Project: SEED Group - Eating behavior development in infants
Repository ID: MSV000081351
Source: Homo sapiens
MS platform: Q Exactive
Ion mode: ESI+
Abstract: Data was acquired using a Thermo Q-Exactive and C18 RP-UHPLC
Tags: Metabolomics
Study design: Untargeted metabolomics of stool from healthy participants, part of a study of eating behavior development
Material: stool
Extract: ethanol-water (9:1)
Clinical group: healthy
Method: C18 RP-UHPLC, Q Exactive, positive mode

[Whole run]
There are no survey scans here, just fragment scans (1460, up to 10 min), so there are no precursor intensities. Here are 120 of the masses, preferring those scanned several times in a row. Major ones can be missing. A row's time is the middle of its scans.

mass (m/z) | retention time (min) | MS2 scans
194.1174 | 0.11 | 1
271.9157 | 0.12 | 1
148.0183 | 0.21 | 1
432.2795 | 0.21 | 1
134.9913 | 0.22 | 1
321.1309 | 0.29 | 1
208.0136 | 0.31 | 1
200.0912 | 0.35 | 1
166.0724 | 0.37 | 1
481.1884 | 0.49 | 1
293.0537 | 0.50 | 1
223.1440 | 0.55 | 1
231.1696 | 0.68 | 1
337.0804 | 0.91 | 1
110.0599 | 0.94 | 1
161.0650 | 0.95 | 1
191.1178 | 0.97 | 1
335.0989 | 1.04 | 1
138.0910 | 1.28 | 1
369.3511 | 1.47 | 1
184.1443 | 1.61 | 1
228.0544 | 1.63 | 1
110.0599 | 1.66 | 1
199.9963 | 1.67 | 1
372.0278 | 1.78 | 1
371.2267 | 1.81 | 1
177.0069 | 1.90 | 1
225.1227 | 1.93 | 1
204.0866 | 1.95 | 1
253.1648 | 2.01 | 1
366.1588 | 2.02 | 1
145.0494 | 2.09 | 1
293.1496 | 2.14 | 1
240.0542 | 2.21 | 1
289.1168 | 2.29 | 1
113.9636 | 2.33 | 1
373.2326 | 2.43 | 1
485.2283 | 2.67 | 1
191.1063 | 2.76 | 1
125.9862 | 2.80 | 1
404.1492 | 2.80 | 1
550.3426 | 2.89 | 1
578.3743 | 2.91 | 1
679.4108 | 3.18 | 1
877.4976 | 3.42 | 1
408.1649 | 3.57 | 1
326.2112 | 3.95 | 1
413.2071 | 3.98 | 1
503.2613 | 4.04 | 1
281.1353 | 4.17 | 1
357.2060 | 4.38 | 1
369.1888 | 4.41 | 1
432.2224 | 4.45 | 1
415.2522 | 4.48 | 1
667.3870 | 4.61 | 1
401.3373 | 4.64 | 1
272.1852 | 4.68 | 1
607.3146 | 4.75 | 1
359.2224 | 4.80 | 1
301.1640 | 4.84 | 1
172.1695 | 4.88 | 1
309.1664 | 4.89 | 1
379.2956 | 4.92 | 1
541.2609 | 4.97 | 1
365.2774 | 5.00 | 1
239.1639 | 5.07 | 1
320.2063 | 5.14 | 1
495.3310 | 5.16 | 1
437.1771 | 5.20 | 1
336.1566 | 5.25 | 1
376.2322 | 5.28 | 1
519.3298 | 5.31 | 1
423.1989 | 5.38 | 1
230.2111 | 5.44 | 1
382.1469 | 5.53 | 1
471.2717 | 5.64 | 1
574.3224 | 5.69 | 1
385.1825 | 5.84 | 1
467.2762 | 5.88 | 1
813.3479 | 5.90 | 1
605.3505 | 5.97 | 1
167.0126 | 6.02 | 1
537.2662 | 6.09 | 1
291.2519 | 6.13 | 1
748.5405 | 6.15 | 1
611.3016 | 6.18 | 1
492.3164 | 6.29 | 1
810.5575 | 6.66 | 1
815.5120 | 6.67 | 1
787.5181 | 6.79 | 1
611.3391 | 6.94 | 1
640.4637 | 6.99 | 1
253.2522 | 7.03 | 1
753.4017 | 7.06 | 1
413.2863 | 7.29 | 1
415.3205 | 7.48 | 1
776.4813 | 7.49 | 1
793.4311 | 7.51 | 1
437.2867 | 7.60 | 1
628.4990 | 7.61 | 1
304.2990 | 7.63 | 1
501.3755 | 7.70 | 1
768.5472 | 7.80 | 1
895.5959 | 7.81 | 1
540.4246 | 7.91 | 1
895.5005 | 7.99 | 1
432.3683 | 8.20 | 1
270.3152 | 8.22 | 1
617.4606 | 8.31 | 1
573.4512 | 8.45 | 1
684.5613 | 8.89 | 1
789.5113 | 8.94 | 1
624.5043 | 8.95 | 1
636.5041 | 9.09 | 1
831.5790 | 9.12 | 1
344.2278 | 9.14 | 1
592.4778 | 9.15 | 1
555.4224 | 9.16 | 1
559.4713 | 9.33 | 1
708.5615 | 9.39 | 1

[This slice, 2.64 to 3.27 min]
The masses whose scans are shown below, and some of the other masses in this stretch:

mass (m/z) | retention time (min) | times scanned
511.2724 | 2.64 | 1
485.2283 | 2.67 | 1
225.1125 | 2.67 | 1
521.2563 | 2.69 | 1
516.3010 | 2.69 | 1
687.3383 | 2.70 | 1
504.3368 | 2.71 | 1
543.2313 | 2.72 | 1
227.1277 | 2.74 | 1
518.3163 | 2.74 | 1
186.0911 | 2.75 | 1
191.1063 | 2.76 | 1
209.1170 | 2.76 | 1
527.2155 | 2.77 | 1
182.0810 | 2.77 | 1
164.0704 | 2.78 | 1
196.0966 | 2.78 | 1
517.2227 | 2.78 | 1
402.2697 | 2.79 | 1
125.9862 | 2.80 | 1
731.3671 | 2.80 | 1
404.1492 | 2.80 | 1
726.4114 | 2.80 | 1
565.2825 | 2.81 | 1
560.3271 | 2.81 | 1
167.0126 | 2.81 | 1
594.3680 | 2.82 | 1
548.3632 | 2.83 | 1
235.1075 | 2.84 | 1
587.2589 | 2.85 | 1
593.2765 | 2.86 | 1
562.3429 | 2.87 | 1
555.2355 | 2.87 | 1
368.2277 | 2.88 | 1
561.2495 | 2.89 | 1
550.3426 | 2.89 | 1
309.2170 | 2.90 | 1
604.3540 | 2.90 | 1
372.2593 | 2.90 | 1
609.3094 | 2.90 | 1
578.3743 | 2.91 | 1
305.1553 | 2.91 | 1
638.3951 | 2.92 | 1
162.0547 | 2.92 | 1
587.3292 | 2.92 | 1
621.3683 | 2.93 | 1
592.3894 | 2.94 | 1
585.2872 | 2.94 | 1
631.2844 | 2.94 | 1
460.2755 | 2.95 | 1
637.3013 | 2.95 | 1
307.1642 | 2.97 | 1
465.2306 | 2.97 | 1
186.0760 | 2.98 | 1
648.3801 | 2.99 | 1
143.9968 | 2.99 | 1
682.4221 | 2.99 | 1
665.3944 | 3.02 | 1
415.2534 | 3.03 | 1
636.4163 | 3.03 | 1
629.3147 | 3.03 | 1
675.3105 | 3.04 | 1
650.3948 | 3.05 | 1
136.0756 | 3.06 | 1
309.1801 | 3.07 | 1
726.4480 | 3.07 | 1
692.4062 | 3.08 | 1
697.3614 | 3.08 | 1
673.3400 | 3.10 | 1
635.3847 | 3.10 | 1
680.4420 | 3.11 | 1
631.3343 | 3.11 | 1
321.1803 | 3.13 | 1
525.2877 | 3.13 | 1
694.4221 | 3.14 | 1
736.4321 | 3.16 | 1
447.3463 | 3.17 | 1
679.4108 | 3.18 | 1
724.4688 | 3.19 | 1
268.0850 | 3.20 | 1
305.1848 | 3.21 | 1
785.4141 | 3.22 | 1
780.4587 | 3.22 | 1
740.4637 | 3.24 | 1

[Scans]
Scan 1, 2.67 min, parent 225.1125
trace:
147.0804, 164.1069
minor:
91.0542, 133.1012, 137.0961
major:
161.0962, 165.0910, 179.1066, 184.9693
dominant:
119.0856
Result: The ion is C12H17O4+.
Fragment ions: m/z 91.0542 C7H7+ (loss of C5H10O4); m/z 119.0856 C9H11+ (loss of C3H6O4); m/z 137.0961 C9H13O+ (loss of C3H4O3); m/z 147.0804 C10H11O+ (loss of C2H6O3); m/z 161.0962 C11H13O+ (loss of CH2O2 + H2O); m/z 165.0910 C10H13O2+ (loss of C2H4O2); m/z 179.1066 C11H15O2+ (loss of CH2O2)

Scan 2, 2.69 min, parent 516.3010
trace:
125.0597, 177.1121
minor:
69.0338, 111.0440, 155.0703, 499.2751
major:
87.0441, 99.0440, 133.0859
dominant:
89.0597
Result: Best ion formula, uncertain: C22H46NO12+.
Candidates for C22H42O12 [M+NH4]+, with the chance of each: 28% OCCOCCOCCOCCOC1COC2C(OCCOCCOCCOCCO)COC12; 6% O=C(CCCCC(=O)OCCOCCOCCOCCO)OCCOCCOCCOCCO; 3% OCCOCCOCCOCCOCCOC1COC2C(OCCOCCOCCO)COC12 (in silico); 63% not listed
Fragment ions: m/z 69.0338 C4H5O+; m/z 87.0441 C4H7O2+; m/z 89.0597 C4H9O2+; m/z 99.0440 C5H7O2+; m/z 111.0440 C6H7O2+; m/z 125.0597 C7H9O2+; m/z 155.0703 C8H11O3+; m/z 177.1121 C8H17O4+; m/z 499.2751 C22H43O12+ (loss of NH3)

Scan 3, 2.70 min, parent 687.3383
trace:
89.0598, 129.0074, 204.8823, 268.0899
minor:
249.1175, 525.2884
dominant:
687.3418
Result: Ion C28H56NaO17+, likely [M+Na]+ of C28H56O17; structure open. Likely class: Organooxygen compounds. This ion alone may not settle the call.
Fragment ions: m/z 89.0598 C4H9O2+; m/z 525.2884 C22H46NaO12+ (loss of C6H10O5); m/z 687.3418 C28H56NaO17+ (precursor)

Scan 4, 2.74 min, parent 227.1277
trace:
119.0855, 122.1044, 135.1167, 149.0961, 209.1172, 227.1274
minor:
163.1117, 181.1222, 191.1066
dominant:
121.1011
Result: The ion is C12H19O4+.
Fragment ions: m/z 119.0855 C9H11+ (loss of C3H8O4); m/z 121.1011 C9H13+ (loss of C3H6O4); m/z 135.1167 C10H15+ (loss of C2H4O4); m/z 163.1117 C11H15O+ (loss of CH2O2 + H2O); m/z 181.1222 C11H17O2+ (loss of CH2O2); m/z 191.1066 C12H15O2+ (loss of 2 H2O); m/z 209.1172 C12H17O3+ (loss of H2O); m/z 227.1274 C12H19O4+ (precursor)

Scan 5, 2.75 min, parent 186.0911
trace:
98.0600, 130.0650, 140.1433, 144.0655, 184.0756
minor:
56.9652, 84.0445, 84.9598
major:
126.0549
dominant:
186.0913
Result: The ion is C12H12NO+. Possibly formed in the source.

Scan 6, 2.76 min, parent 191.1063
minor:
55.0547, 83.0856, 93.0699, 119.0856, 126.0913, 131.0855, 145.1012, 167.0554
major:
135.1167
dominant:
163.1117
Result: The ion is C12H15O2+.
Fragment ions: m/z 55.0547 C4H7+ (loss of C8H8O2); m/z 83.0856 C6H11+ (loss of C6H4O2); m/z 93.0699 C7H9+ (loss of C5H6O2); m/z 119.0856 C9H11+ (loss of C3H4O2); m/z 131.0855 C10H11+ (loss of C2H4O2); m/z 135.1167 C10H15+ (loss of C2O2); m/z 145.1012 C11H13+ (loss of CH2O2); m/z 163.1117 C11H15O+ (loss of CO)

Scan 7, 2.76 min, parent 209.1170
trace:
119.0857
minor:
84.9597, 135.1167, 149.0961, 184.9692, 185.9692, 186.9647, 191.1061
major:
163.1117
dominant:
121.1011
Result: Ion C12H17O3+, likely [M+H]+ of C12H16O3; structure open.
Fragment ions: m/z 119.0857 C9H11+ (loss of C3H6O3); m/z 121.1011 C9H13+ (loss of C3H4O3); m/z 135.1167 C10H15+ (loss of C2H2O3); m/z 149.0961 C10H13O+ (loss of C2H4O2); m/z 163.1117 C11H15O+ (loss of CH2O2); m/z 191.1061 C12H15O2+ (loss of H2O)

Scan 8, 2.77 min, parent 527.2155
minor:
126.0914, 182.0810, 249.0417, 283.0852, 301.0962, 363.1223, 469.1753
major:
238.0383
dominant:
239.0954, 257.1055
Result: Low-mass fragments fit 126.0914 C7H12NO+.

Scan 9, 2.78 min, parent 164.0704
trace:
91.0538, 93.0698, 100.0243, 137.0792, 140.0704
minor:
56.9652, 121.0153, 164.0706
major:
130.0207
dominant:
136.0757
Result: The ion is C9H10NO2+.
Fragment ions: m/z 136.0757 C8H10NO+ (loss of CO); m/z 164.0706 C9H10NO2+ (precursor)

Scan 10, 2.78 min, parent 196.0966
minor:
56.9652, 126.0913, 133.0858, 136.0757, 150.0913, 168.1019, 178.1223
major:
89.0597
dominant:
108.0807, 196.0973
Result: Ion C10H14NO3+, likely [M+H]+ of C10H13NO3; structure open.
Candidates for C10H13NO3 [M+H]+, with the chance of each: 18% 3-(5-formyl-2,4-dimethyl-1H-pyrrol-3-yl)propanoic acid, Cc1[nH]c(C=O)c(C)c1CCC(=O)O; 82% not listed
Fragment ions: m/z 89.0597 C4H9O2+ (loss of C6H5NO); m/z 108.0807 C7H10N+ (loss of C3H4O3); m/z 126.0913 C7H12NO+ (loss of C3H2O2); m/z 136.0757 C8H10NO+ (loss of C2H4O2); m/z 150.0913 C9H12NO+ (loss of CH2O2); m/z 168.1019 C9H14NO2+ (loss of CO); m/z 196.0973 C10H14NO3+ (precursor)

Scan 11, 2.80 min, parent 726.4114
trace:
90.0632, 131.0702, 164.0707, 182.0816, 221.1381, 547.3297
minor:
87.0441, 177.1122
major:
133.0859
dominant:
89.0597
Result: Ion C30H64NO18+, likely [M+NH4]+ of C30H60O18; structure open. Likely class: Organooxygen compounds.
Candidates for C30H60O18 [M+NH4]+, with the chance of each: 18% OCCOCCOCCOCCOCCOCCOCCOCCOCCOCCOCCOCCOC1OC(CO)C(O)C(O)C1O (in silico); 82% not listed
Fragment ions: m/z 87.0441 C4H7O2+; m/z 89.0597 C4H9O2+; m/z 177.1122 C8H17O4+; m/z 182.0816 C9H12NO3+

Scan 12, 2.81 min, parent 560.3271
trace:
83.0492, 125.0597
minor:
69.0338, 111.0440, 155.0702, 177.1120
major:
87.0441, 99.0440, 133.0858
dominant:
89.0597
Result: Ion C24H50NO13+, likely [M+NH4]+ of C24H46O13; structure open.
Fragment ions: m/z 69.0338 C4H5O+; m/z 83.0492 C5H7O+; m/z 87.0441 C4H7O2+; m/z 89.0597 C4H9O2+; m/z 99.0440 C5H7O2+; m/z 111.0440 C6H7O2+; m/z 125.0597 C7H9O2+; m/z 155.0702 C8H11O3+; m/z 177.1120 C8H17O4+

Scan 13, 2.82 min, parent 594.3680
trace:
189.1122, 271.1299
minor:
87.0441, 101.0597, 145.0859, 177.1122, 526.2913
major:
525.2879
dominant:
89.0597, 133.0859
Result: Ion C25H56NO14+, likely [M+NH4]+ of C25H52O14; structure open. Likely class: Glycerolipids.
Candidates for C25H52O14 [M+NH4]+, with the chance of each: 7% OCCOCCOCCOCCOCCOCCOCC(O)COCCOCCOCCOCCOCCO (in silico); 5% OCCOCCOCCOCCOCCOCCOCCOCCOCCOCCOCCOCC(O)CO (in silico); 4% COC(O)COCCOCCOCCOCCOCCOCCOCCOCCOCCOCCOCCO; 3% OCCOCCOCCOCCOCCOCCOCCOCC(O)COCCOCCOCCOCCO (in silico); 81% not listed
Fragment ions: m/z 87.0441 C4H7O2+; m/z 89.0597 C4H9O2+; m/z 101.0597 C5H9O2+; m/z 145.0859 C7H13O3+; m/z 177.1122 C8H17O4+

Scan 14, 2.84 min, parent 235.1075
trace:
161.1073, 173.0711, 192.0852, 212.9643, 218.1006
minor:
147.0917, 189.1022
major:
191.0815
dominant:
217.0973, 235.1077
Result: [M+H]+ of C12H14N2O3; best candidate, uncertain: 4-(2-hydroxyethyl)-6,7-dimethyl-1H-quinoxaline-2,3-dione, Cc1cc2[nH]c(=O)c(=O)n(CCO)c2cc1C.
Candidates for C12H14N2O3 [M+H]+, with the chance of each: 56% 4-(2-hydroxyethyl)-6,7-dimethyl-1H-quinoxaline-2,3-dione, Cc1cc2[nH]c(=O)c(=O)n(CCO)c2cc1C; 44% not listed
Fragment ions: m/z 147.0917 C9H11N2+ (loss of C3H4O3); m/z 161.1073 C10H13N2+ (loss of C2H2O3); m/z 173.0711 C10H9N2O+ (loss of C2H6O2); m/z 189.1022 C11H13N2O+ (loss of CH2O2); m/z 191.0815 C10H11N2O2+ (loss of C2H4O); m/z 217.0973 C12H13N2O2+ (loss of H2O); m/z 235.1077 C12H15N2O3+ (precursor)

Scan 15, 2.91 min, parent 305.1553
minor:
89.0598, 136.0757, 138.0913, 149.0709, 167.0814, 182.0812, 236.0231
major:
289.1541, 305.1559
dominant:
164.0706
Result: Low-mass fragments fit 89.0598 C4H9O2+. Often a marker: 89.0598 (polyethylene glycol unit); isomers are possible.

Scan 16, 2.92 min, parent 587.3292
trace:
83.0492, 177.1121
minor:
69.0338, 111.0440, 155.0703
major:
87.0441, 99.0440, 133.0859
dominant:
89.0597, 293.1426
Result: Ion C26H51O14+, likely [M+H]+ of C26H50O14; structure open.
Candidates for C26H50O14 [M+H]+, with the chance of each: 9% OCCOCCOCCOCCOCCOC1COC2C(OCCOCCOCCOCCOCCO)COC12 (in silico); 4% O=C(CCCCC(=O)OCCOCCOCCOCCOCCO)OCCOCCOCCOCCOCCO (in silico); 87% not listed
Fragment ions: m/z 69.0338 C4H5O+; m/z 83.0492 C5H7O+; m/z 87.0441 C4H7O2+; m/z 89.0597 C4H9O2+; m/z 99.0440 C5H7O2+; m/z 111.0440 C6H7O2+; m/z 155.0703 C8H11O3+; m/z 177.1121 C8H17O4+

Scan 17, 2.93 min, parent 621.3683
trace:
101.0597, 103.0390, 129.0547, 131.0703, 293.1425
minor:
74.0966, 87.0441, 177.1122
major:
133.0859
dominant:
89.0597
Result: Best ion formula, uncertain: C27H57O15+.
Fragment ions: m/z 87.0441 C4H7O2+; m/z 89.0597 C4H9O2+; m/z 101.0597 C5H9O2+; m/z 103.0390 C4H7O3+; m/z 129.0547 C6H9O3+; m/z 131.0703 C6H11O3+; m/z 177.1122 C8H17O4+

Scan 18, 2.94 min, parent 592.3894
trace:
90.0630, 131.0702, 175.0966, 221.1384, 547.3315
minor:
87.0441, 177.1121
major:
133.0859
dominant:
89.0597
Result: Ion C26H58NO13+, likely [M+NH4]+ of C26H54O13; structure open. Likely class: Organooxygen compounds.
Candidates for C26H54O13 [M+NH4]+, with the chance of each: 43% CCOCCOCCOCCOCCOCCOCCOCCOCCOCCOCCOCCOCCO; 5% OCCOCCOCCOCCOCCOCCCCOCCOCCOCCOCCOCCOCCO; 52% not listed
Fragment ions: m/z 87.0441 C4H7O2+; m/z 89.0597 C4H9O2+; m/z 177.1121 C8H17O4+

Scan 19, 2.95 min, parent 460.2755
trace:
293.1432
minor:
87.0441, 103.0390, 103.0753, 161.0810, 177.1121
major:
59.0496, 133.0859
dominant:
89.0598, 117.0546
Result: Likely COC(=O)COCCOCCOCCOCCOCCOCCOCCOCCO (C19H38O11, [M+NH4]+). Likely class: Carboxylic acids and derivatives.
Candidates for C19H38O11 [M+NH4]+, with the chance of each: 71% COC(=O)COCCOCCOCCOCCOCCOCCOCCOCCO; 5% O=C(O)CCOCCOCCOCCOCCOCCOCCOCCOCCO; 24% not listed
Fragment ions: m/z 59.0496 C3H7O+; m/z 87.0441 C4H7O2+; m/z 89.0598 C4H9O2+ (piece *CCOCCO); m/z 103.0390 C4H7O3+; m/z 103.0753 C5H11O2+; m/z 117.0546 C5H9O3+; m/z 161.0810 C7H13O4+; m/z 177.1121 C8H17O4+ (piece *CCOCCOCCOCCO)

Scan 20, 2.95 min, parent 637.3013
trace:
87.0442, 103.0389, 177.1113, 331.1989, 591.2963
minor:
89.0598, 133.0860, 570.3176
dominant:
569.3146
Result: Low-mass fragments fit 89.0598 C4H9O2+, 87.0442 C4H7O2+. Often a marker: 89.0598 (polyethylene glycol unit); isomers are possible.

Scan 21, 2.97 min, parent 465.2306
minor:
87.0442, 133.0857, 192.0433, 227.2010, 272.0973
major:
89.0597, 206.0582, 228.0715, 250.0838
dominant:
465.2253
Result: Appears at about the same time as scan 19, and together they fit one molecule, C19H38O11, as [M+NH4]+ there and [M+Na]+ here. Going by this scan only: Low-mass fragments fit 89.0597 C4H9O2+, 87.0442 C4H7O2+. Often a marker: 89.0597 (polyethylene glycol unit); isomers are possible.

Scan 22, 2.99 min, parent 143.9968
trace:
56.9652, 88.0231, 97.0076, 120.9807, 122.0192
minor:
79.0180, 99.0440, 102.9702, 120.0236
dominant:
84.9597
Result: Reads as inorganic or metal-containing ion. A better scan would help confirm this.

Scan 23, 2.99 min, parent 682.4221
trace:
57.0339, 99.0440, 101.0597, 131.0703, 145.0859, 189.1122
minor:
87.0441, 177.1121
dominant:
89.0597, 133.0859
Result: Ion C29H64NO16+, likely [M+NH4]+ of C29H60O16; structure open.
Candidates for C29H60O16 [M+NH4]+, with the chance of each: 9% OCCOCCOCCOCCOCCOCCOCCOCC(O)COCCOCCOCCOCCOCCOCCO (in silico); 5% COC(O)COCCOCCOCCOCCOCCOCCOCCOCCOCCOCCOCCOCCOCCO; 3% OCCOCCOCCOCCOCCOCCOCC(O)CC(O)COCCOCCOCCOCCOCCOCCO (in silico); 83% not listed
Fragment ions: m/z 87.0441 C4H7O2+; m/z 89.0597 C4H9O2+; m/z 101.0597 C5H9O2+; m/z 145.0859 C7H13O3+; m/z 177.1121 C8H17O4+

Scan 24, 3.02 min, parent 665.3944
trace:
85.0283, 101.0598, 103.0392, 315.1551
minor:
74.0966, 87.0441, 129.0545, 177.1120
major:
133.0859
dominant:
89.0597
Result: Comes out with scan 23, and the two masses fit one molecule, C29H60O16, as [M+NH4]+ there and [M+H]+ here. So this ion is probably C29H61O16+.
Candidates for C29H60O16 [M+H]+, with the chance of each: 5% OCCOCCOCCOCCOCCOCCOCCOCC(O)COCCOCCOCCOCCOCCOCCO (in silico); 3% OCCOCCOCCOCCOCCOCCOCCOCCOCCOCCOCCOCCOCCOCC(O)CO (in silico); 3% OCCOCCOCCOCCOCCOCCOCCOCOCCOCCOCCOCCOCCOCCOCCO (in silico); 89% not listed
Fragment ions: m/z 85.0283 C4H5O2+; m/z 87.0441 C4H7O2+; m/z 89.0597 C4H9O2+; m/z 101.0598 C5H9O2+; m/z 103.0392 C4H7O3+; m/z 129.0545 C6H9O3+; m/z 177.1120 C8H17O4+

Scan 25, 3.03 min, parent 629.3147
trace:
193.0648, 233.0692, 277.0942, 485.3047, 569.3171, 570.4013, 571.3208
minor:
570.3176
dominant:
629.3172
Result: Best ion formula, uncertain: C26H52NaO15+. The selected precursor is its M+2 isotope peak.

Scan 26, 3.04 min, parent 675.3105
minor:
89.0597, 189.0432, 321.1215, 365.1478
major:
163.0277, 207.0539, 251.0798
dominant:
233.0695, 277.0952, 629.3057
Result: Precursor loses CH2O2 to 629.3057. Low-mass fragments fit 89.0597 C4H9O2+. Often a marker: 89.0597 (polyethylene glycol unit); isomers are possible.

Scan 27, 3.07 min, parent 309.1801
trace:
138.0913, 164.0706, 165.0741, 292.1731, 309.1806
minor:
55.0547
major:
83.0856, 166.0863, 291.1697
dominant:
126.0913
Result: Ion C16H25N2O4+, likely [M+H]+ of C16H24N2O4; structure open. Likely class: Carboxylic acids and derivatives. A better scan would help confirm this.
Candidates for C16H24N2O4 [M+H]+, with the chance of each: 17% COC(=O)C(CC(C)C)NC(=O)C(N)Cc1ccc(O)cc1 (in silico); 83% not listed
Fragment ions: m/z 55.0547 C4H7+; m/z 83.0856 C6H11+; m/z 126.0913 C7H12NO+ (loss of C9H13NO3); m/z 138.0913 C8H12NO+ (loss of C8H13NO3); m/z 164.0706 C9H10NO2+ (loss of C7H15NO2); m/z 166.0863 C9H12NO2+ (loss of C7H13NO2); m/z 291.1697 C16H23N2O3+ (loss of H2O); m/z 309.1806 C16H25N2O4+ (precursor)

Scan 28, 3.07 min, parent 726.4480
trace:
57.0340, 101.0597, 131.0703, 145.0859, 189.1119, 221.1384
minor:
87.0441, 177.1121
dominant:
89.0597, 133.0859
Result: Ion C31H68NO17+, likely [M+NH4]+ of C31H64O17; structure open. Likely class: Glycerolipids.
Candidates for C31H64O17 [M+NH4]+, with the chance of each: 7% OCCOCCOCCOCCOCCOCCOCCOCC(O)COCCOCCOCCOCCOCCOCCOCCO (in silico); 3% OCCOCCOCCOCCOCCOCCOCCOCCOCC(O)COCCOCCOCCOCCOCCOCCO (in silico); 90% not listed
Fragment ions: m/z 87.0441 C4H7O2+; m/z 89.0597 C4H9O2+; m/z 101.0597 C5H9O2+; m/z 145.0859 C7H13O3+; m/z 177.1121 C8H17O4+

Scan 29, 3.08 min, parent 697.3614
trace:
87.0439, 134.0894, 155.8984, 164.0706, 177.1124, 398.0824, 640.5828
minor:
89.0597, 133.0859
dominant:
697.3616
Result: Best ion formula, uncertain: C32H57O16+. A better scan would help confirm this.
Fragment ions: m/z 87.0439 C4H7O2+; m/z 89.0597 C4H9O2+; m/z 177.1124 C8H17O4+; m/z 697.3616 C32H57O16+ (precursor)

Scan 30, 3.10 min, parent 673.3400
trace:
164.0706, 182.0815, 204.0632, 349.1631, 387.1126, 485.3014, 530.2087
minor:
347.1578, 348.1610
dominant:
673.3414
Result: The ion is C28H58KO15+. This ion alone may not settle the call.

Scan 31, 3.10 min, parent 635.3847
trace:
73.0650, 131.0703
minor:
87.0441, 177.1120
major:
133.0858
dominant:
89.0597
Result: Likely HO-PEG14-OH, OCCOCCOCCOCCOCCOCCOCCOCCOCCOCCOCCOCCOCCOCCO (C28H58O15, [M+H]+). Likely class: Organooxygen compounds.
Candidates for C28H58O15 [M+H]+, with the chance of each: 83% HO-PEG14-OH, OCCOCCOCCOCCOCCOCCOCCOCCOCCOCCOCCOCCOCCOCCO; 17% not listed
Fragment ions: m/z 87.0441 C4H7O2+; m/z 89.0597 C4H9O2+ (piece *CCOCCO); m/z 177.1120 C8H17O4+ (piece *CCOCCOCCOCCO)

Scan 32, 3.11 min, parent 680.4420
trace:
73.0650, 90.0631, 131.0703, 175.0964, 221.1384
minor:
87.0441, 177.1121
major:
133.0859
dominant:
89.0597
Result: Ion C30H66NO15+, likely [M+NH4]+ of C30H62O15; structure open. Likely class: Organooxygen compounds.
Candidates for C30H62O15 [M+NH4]+, with the chance of each: 43% CCOCCOCCOCCOCCOCCOCCOCCOCCOCCOCCOCCOCCOCCOCCO; 17% OCCOCCOCCOCCOCCOCCOCCCCOCCOCCOCCOCCOCCOCCOCCO; 40% not listed
Fragment ions: m/z 87.0441 C4H7O2+; m/z 89.0597 C4H9O2+; m/z 131.0703 C6H11O3+; m/z 177.1121 C8H17O4+

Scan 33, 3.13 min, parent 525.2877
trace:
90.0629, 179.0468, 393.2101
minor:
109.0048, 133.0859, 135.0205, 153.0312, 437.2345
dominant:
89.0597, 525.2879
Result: [M+Na]+ of C22H46O12; probably undecaethylene glycol, OCCOCCOCCOCCOCCOCCOCCOCCOCCOCCOCCO or a near isomer. Likely class: Organooxygen compounds.
Candidates for C22H46O12 [M+Na]+, with the chance of each: 36% undecaethylene glycol, OCCOCCOCCOCCOCCOCCOCCOCCOCCOCCOCCO; 64% not listed
Fragment ions: m/z 89.0597 C4H9O2+; m/z 393.2101 C16H34NaO9+ (loss of C6H12O3); m/z 437.2345 C18H38NaO10+ (loss of C4H8O2); m/z 525.2879 C22H46NaO12+ (precursor)

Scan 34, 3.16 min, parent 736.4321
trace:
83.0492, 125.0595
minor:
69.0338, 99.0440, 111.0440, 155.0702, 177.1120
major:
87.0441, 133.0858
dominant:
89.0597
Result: Ion C32H66NO17+, likely [M+NH4]+ of C32H62O17; structure open.
Candidates for C32H62O17 [M+NH4]+, with the chance of each: 12% OCCOCCOCCOCCOCCOCCOCCOC1COC2C(OCCOCCOCCOCCOCCOCCO)COC12 (in silico); 88% not listed
Fragment ions: m/z 69.0338 C4H5O+; m/z 83.0492 C5H7O+; m/z 87.0441 C4H7O2+; m/z 89.0597 C4H9O2+; m/z 99.0440 C5H7O2+; m/z 111.0440 C6H7O2+; m/z 125.0595 C7H9O2+; m/z 155.0702 C8H11O3+; m/z 177.1120 C8H17O4+

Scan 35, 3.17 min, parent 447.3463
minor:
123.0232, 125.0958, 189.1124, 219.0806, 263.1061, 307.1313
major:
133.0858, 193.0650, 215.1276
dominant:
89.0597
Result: Low-mass fragments fit 89.0597 C4H9O2+. Often a marker: 89.0597 (polyethylene glycol unit); isomers are possible.

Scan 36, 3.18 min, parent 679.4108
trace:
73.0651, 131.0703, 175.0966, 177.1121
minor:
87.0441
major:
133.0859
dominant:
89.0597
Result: Likely HO-PEG15-OH, OCCOCCOCCOCCOCCOCCOCCOCCOCCOCCOCCOCCOCCOCCOCCO (C30H62O16, [M+H]+). Likely class: Organooxygen compounds.
Candidates for C30H62O16 [M+H]+, with the chance of each: 86% HO-PEG15-OH, OCCOCCOCCOCCOCCOCCOCCOCCOCCOCCOCCOCCOCCOCCOCCO; 14% not listed
Fragment ions: m/z 87.0441 C4H7O2+; m/z 89.0597 C4H9O2+ (piece *CCOCCO); m/z 131.0703 C6H11O3+; m/z 177.1121 C8H17O4+ (piece *CCOCCOCCOCCO)

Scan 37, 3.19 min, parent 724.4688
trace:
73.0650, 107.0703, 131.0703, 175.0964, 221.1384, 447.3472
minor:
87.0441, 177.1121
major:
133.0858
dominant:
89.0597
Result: Best ion formula, uncertain: C32H70NO16+.
Candidates for C32H66O16 [M+NH4]+, with the chance of each: 11% OCCOCCOCCOCCOCCOCCOCCOCCCCOCCOCCOCCOCCOCCOCCOCCO (in silico); 4% CCOCCOCCOCCOCCOCCOCCOCCOCCOCCOCCOCCOCCOCCOCCOCCO; 85% not listed
Fragment ions: m/z 87.0441 C4H7O2+; m/z 89.0597 C4H9O2+; m/z 131.0703 C6H11O3+; m/z 177.1121 C8H17O4+

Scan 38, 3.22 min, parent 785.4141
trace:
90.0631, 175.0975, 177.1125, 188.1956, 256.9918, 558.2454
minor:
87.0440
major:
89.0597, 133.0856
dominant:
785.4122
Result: Low-mass fragments fit 89.0597 C4H9O2+, 87.0440 C4H7O2+. Often a marker: 89.0597 (polyethylene glycol unit); isomers are possible.

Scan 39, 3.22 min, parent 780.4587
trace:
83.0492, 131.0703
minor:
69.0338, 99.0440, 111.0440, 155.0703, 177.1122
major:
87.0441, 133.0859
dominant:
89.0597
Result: Low-mass fragments fit 155.0703 C8H11O3+, 131.0703 C6H11O3+, 111.0440 C6H7O2+, 99.0440 C5H7O2+, 89.0597 C4H9O2+, 87.0441 C4H7O2+, 83.0492 C5H7O+, 69.0338 C4H5O+. Often a marker: 89.0597 (polyethylene glycol unit); isomers are possible.

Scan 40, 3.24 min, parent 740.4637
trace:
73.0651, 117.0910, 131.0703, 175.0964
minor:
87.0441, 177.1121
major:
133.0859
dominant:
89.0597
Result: Likely HO-PEG16-OH, OCCOCCOCCOCCOCCOCCOCCOCCOCCOCCOCCOCCOCCOCCOCCOCCO (C32H66O17, [M+NH4]+). Likely class: Organooxygen compounds.
Candidates for C32H66O17 [M+NH4]+, with the chance of each: 84% HO-PEG16-OH, OCCOCCOCCOCCOCCOCCOCCOCCOCCOCCOCCOCCOCCOCCOCCOCCO; 16% not listed
Fragment ions: m/z 87.0441 C4H7O2+; m/z 89.0597 C4H9O2+ (piece *CCOCCO); m/z 131.0703 C6H11O3+; m/z 177.1121 C8H17O4+ (piece *CCOCCOCCOCCO)

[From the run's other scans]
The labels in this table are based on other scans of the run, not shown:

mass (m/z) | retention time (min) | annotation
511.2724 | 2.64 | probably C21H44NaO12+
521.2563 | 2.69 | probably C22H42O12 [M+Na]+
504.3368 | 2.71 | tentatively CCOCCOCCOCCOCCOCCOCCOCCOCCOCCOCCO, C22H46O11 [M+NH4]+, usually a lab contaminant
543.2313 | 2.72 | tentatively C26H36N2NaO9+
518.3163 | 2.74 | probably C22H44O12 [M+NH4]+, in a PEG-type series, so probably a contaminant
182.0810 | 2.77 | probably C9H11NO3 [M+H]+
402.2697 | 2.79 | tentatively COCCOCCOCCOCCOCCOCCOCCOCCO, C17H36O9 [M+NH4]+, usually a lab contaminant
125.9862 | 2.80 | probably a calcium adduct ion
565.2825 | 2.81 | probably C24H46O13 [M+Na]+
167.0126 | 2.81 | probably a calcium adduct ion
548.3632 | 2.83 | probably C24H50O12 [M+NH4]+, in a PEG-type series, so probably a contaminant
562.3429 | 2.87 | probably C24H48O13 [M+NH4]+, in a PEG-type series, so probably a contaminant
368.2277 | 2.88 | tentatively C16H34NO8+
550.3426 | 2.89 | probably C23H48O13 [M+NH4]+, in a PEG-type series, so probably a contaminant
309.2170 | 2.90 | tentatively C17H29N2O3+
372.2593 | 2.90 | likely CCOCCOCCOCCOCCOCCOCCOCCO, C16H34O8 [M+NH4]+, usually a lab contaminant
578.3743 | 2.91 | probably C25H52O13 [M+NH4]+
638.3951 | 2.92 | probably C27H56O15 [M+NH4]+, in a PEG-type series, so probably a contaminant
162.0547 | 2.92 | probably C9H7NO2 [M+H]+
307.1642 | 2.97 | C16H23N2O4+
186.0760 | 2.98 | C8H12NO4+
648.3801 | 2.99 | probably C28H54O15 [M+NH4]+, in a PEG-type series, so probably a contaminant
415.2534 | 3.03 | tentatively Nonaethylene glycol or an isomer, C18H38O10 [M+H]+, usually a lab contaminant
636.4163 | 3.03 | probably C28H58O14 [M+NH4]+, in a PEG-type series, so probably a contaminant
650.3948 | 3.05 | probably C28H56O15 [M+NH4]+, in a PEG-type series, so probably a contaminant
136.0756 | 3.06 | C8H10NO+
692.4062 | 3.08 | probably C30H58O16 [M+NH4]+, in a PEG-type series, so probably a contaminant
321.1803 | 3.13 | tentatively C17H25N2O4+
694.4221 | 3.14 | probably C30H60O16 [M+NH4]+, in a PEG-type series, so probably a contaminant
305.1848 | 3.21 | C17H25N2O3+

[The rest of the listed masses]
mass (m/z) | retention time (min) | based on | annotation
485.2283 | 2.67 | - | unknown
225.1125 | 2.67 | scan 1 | C12H17O4+
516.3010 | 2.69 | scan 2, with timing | probably [M+NH4]+ of the molecule that gives 521.2563 (C22H42O12)
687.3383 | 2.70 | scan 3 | probably C28H56O17 [M+Na]+
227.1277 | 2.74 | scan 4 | C12H19O4+
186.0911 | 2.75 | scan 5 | probably C12H12NO+
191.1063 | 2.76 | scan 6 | C12H15O2+
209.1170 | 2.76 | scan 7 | probably C12H16O3 [M+H]+
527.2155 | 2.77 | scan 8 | unknown
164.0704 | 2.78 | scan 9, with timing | probably [M+H-H2O]+ of the molecule that gives 182.0810 (C9H11NO3)
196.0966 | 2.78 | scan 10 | probably C10H13NO3 [M+H]+
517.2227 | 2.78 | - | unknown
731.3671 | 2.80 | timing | probably [M+Na]+ of the molecule that gives 726.4114 (C30H60O18)
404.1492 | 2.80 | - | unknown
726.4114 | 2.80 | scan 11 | probably C30H60O18 [M+NH4]+
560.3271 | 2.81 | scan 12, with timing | probably [M+NH4]+ of the molecule that gives 565.2825 (C24H46O13)
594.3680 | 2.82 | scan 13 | probably C25H52O14 [M+NH4]+, in a PEG-type series, so probably a contaminant
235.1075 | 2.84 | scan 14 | tentatively 4-(2-hydroxyethyl)-6,7-dimethyl-1H-quinoxaline-2,3-dione, C12H14N2O3 [M+H]+
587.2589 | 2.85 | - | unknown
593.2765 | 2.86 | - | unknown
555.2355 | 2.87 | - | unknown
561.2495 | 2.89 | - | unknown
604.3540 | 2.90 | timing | probably [M+NH4]+ of the molecule that gives 587.3292 (C26H50O14)
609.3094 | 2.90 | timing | probably [M+Na]+ of the molecule that gives 587.3292 (C26H50O14)
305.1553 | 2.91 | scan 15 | unknown
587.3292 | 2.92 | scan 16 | probably C26H50O14 [M+H]+
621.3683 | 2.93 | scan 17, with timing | probably [M+H]+ of the molecule that gives 638.3951 (C27H56O15), in a PEG-type series, so probably a contaminant
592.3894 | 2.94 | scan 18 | probably C26H54O13 [M+NH4]+, in a PEG-type series, so probably a contaminant
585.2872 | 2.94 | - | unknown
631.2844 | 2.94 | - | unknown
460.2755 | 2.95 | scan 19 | likely COC(=O)COCCOCCOCCOCCOCCOCCOCCOCCO, C19H38O11 [M+NH4]+, usually a lab contaminant
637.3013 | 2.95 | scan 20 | unknown
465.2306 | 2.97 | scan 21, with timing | probably [M+Na]+ of the molecule that gives 460.2755 (likely COC(=O)COCCOCCOCCOCCOCCOCCOCCOCCO), usually a lab contaminant
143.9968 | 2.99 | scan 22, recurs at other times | probably an inorganic or metal-containing ion (perhaps background, or a peak's tail)
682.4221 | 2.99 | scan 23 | probably C29H60O16 [M+NH4]+, in a PEG-type series, so probably a contaminant
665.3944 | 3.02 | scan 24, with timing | probably [M+H]+ of the molecule that gives 682.4221 (C29H60O16), in a PEG-type series, so probably a contaminant
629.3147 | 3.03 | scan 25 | perhaps an isotope peak of C26H52NaO15+
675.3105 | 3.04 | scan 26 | unknown
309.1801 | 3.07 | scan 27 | probably C16H24N2O4 [M+H]+
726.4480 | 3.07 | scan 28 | probably C31H64O17 [M+NH4]+, in a PEG-type series, so probably a contaminant
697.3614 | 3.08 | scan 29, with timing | tentatively C32H57O16+, though it may just be [M+Na]+ of the molecule that gives 692.4062 (C30H58O16)
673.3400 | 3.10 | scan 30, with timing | probably [M+K]+ of the molecule that gives 635.3847 (likely HO-PEG14-OH), usually a lab contaminant
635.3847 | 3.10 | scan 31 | likely HO-PEG14-OH, C28H58O15 [M+H]+, usually a lab contaminant
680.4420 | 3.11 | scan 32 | probably C30H62O15 [M+NH4]+, in a PEG-type series, so probably a contaminant
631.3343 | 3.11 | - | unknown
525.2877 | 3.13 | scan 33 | likely undecaethylene glycol or an isomer, C22H46O12 [M+Na]+, usually a lab contaminant
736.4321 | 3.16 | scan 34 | probably C32H62O17 [M+NH4]+, in a PEG-type series, so probably a contaminant
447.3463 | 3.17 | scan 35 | unknown
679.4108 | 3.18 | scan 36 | likely HO-PEG15-OH, C30H62O16 [M+H]+, usually a lab contaminant
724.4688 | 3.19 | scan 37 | tentatively C32H70NO16+, in a PEG-type series, so probably a contaminant
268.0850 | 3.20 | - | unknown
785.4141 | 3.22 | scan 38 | unknown
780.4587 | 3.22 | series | likely an ethoxylated polymer, in a series with steps of C2H4O
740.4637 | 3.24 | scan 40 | likely HO-PEG16-OH, C32H66O17 [M+NH4]+, usually a lab contaminant

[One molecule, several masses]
- At 2.69 min, 2 masses probably come from one molecule, C22H42O12: 521.2563 [M+Na]+ and 516.3010 [M+NH4]+.
- At 2.77 min, 2 masses probably come from one molecule, C9H11NO3: 182.0810 [M+H]+ and 164.0704 [M+H-H2O]+.
- At 2.80 min, 2 masses probably come from one molecule, C30H60O18: 726.4114 [M+NH4]+ and 731.3671 [M+Na]+.
- At 2.81 min, 2 masses probably come from one molecule, C24H46O13: 565.2825 [M+Na]+ and 560.3271 [M+NH4]+.
- At 2.92 min, 2 masses probably come from one molecule, C27H56O15, in a PEG-type series, so probably a contaminant: 638.3951 [M+NH4]+ and 621.3683 [M+H]+.
- At 2.92 min, 3 masses probably come from one molecule, C26H50O14: 587.3292 [M+H]+, 609.3094 [M+Na]+ and 604.3540 [M+NH4]+.
- At 2.95 min, 2 masses probably come from one molecule, likely COC(=O)COCCOCCOCCOCCOCCOCCOCCOCCO (C19H38O11), usually a lab contaminant: 460.2755 [M+NH4]+ and 465.2306 [M+Na]+.
- At 2.99 min, 2 masses probably come from one molecule, C29H60O16, in a PEG-type series, so probably a contaminant: 682.4221 [M+NH4]+ and 665.3944 [M+H]+.
- At 3.10 min, 2 masses probably come from one molecule, likely HO-PEG14-OH (C28H58O15), usually a lab contaminant: 635.3847 [M+H]+ and 673.3400 [M+K]+.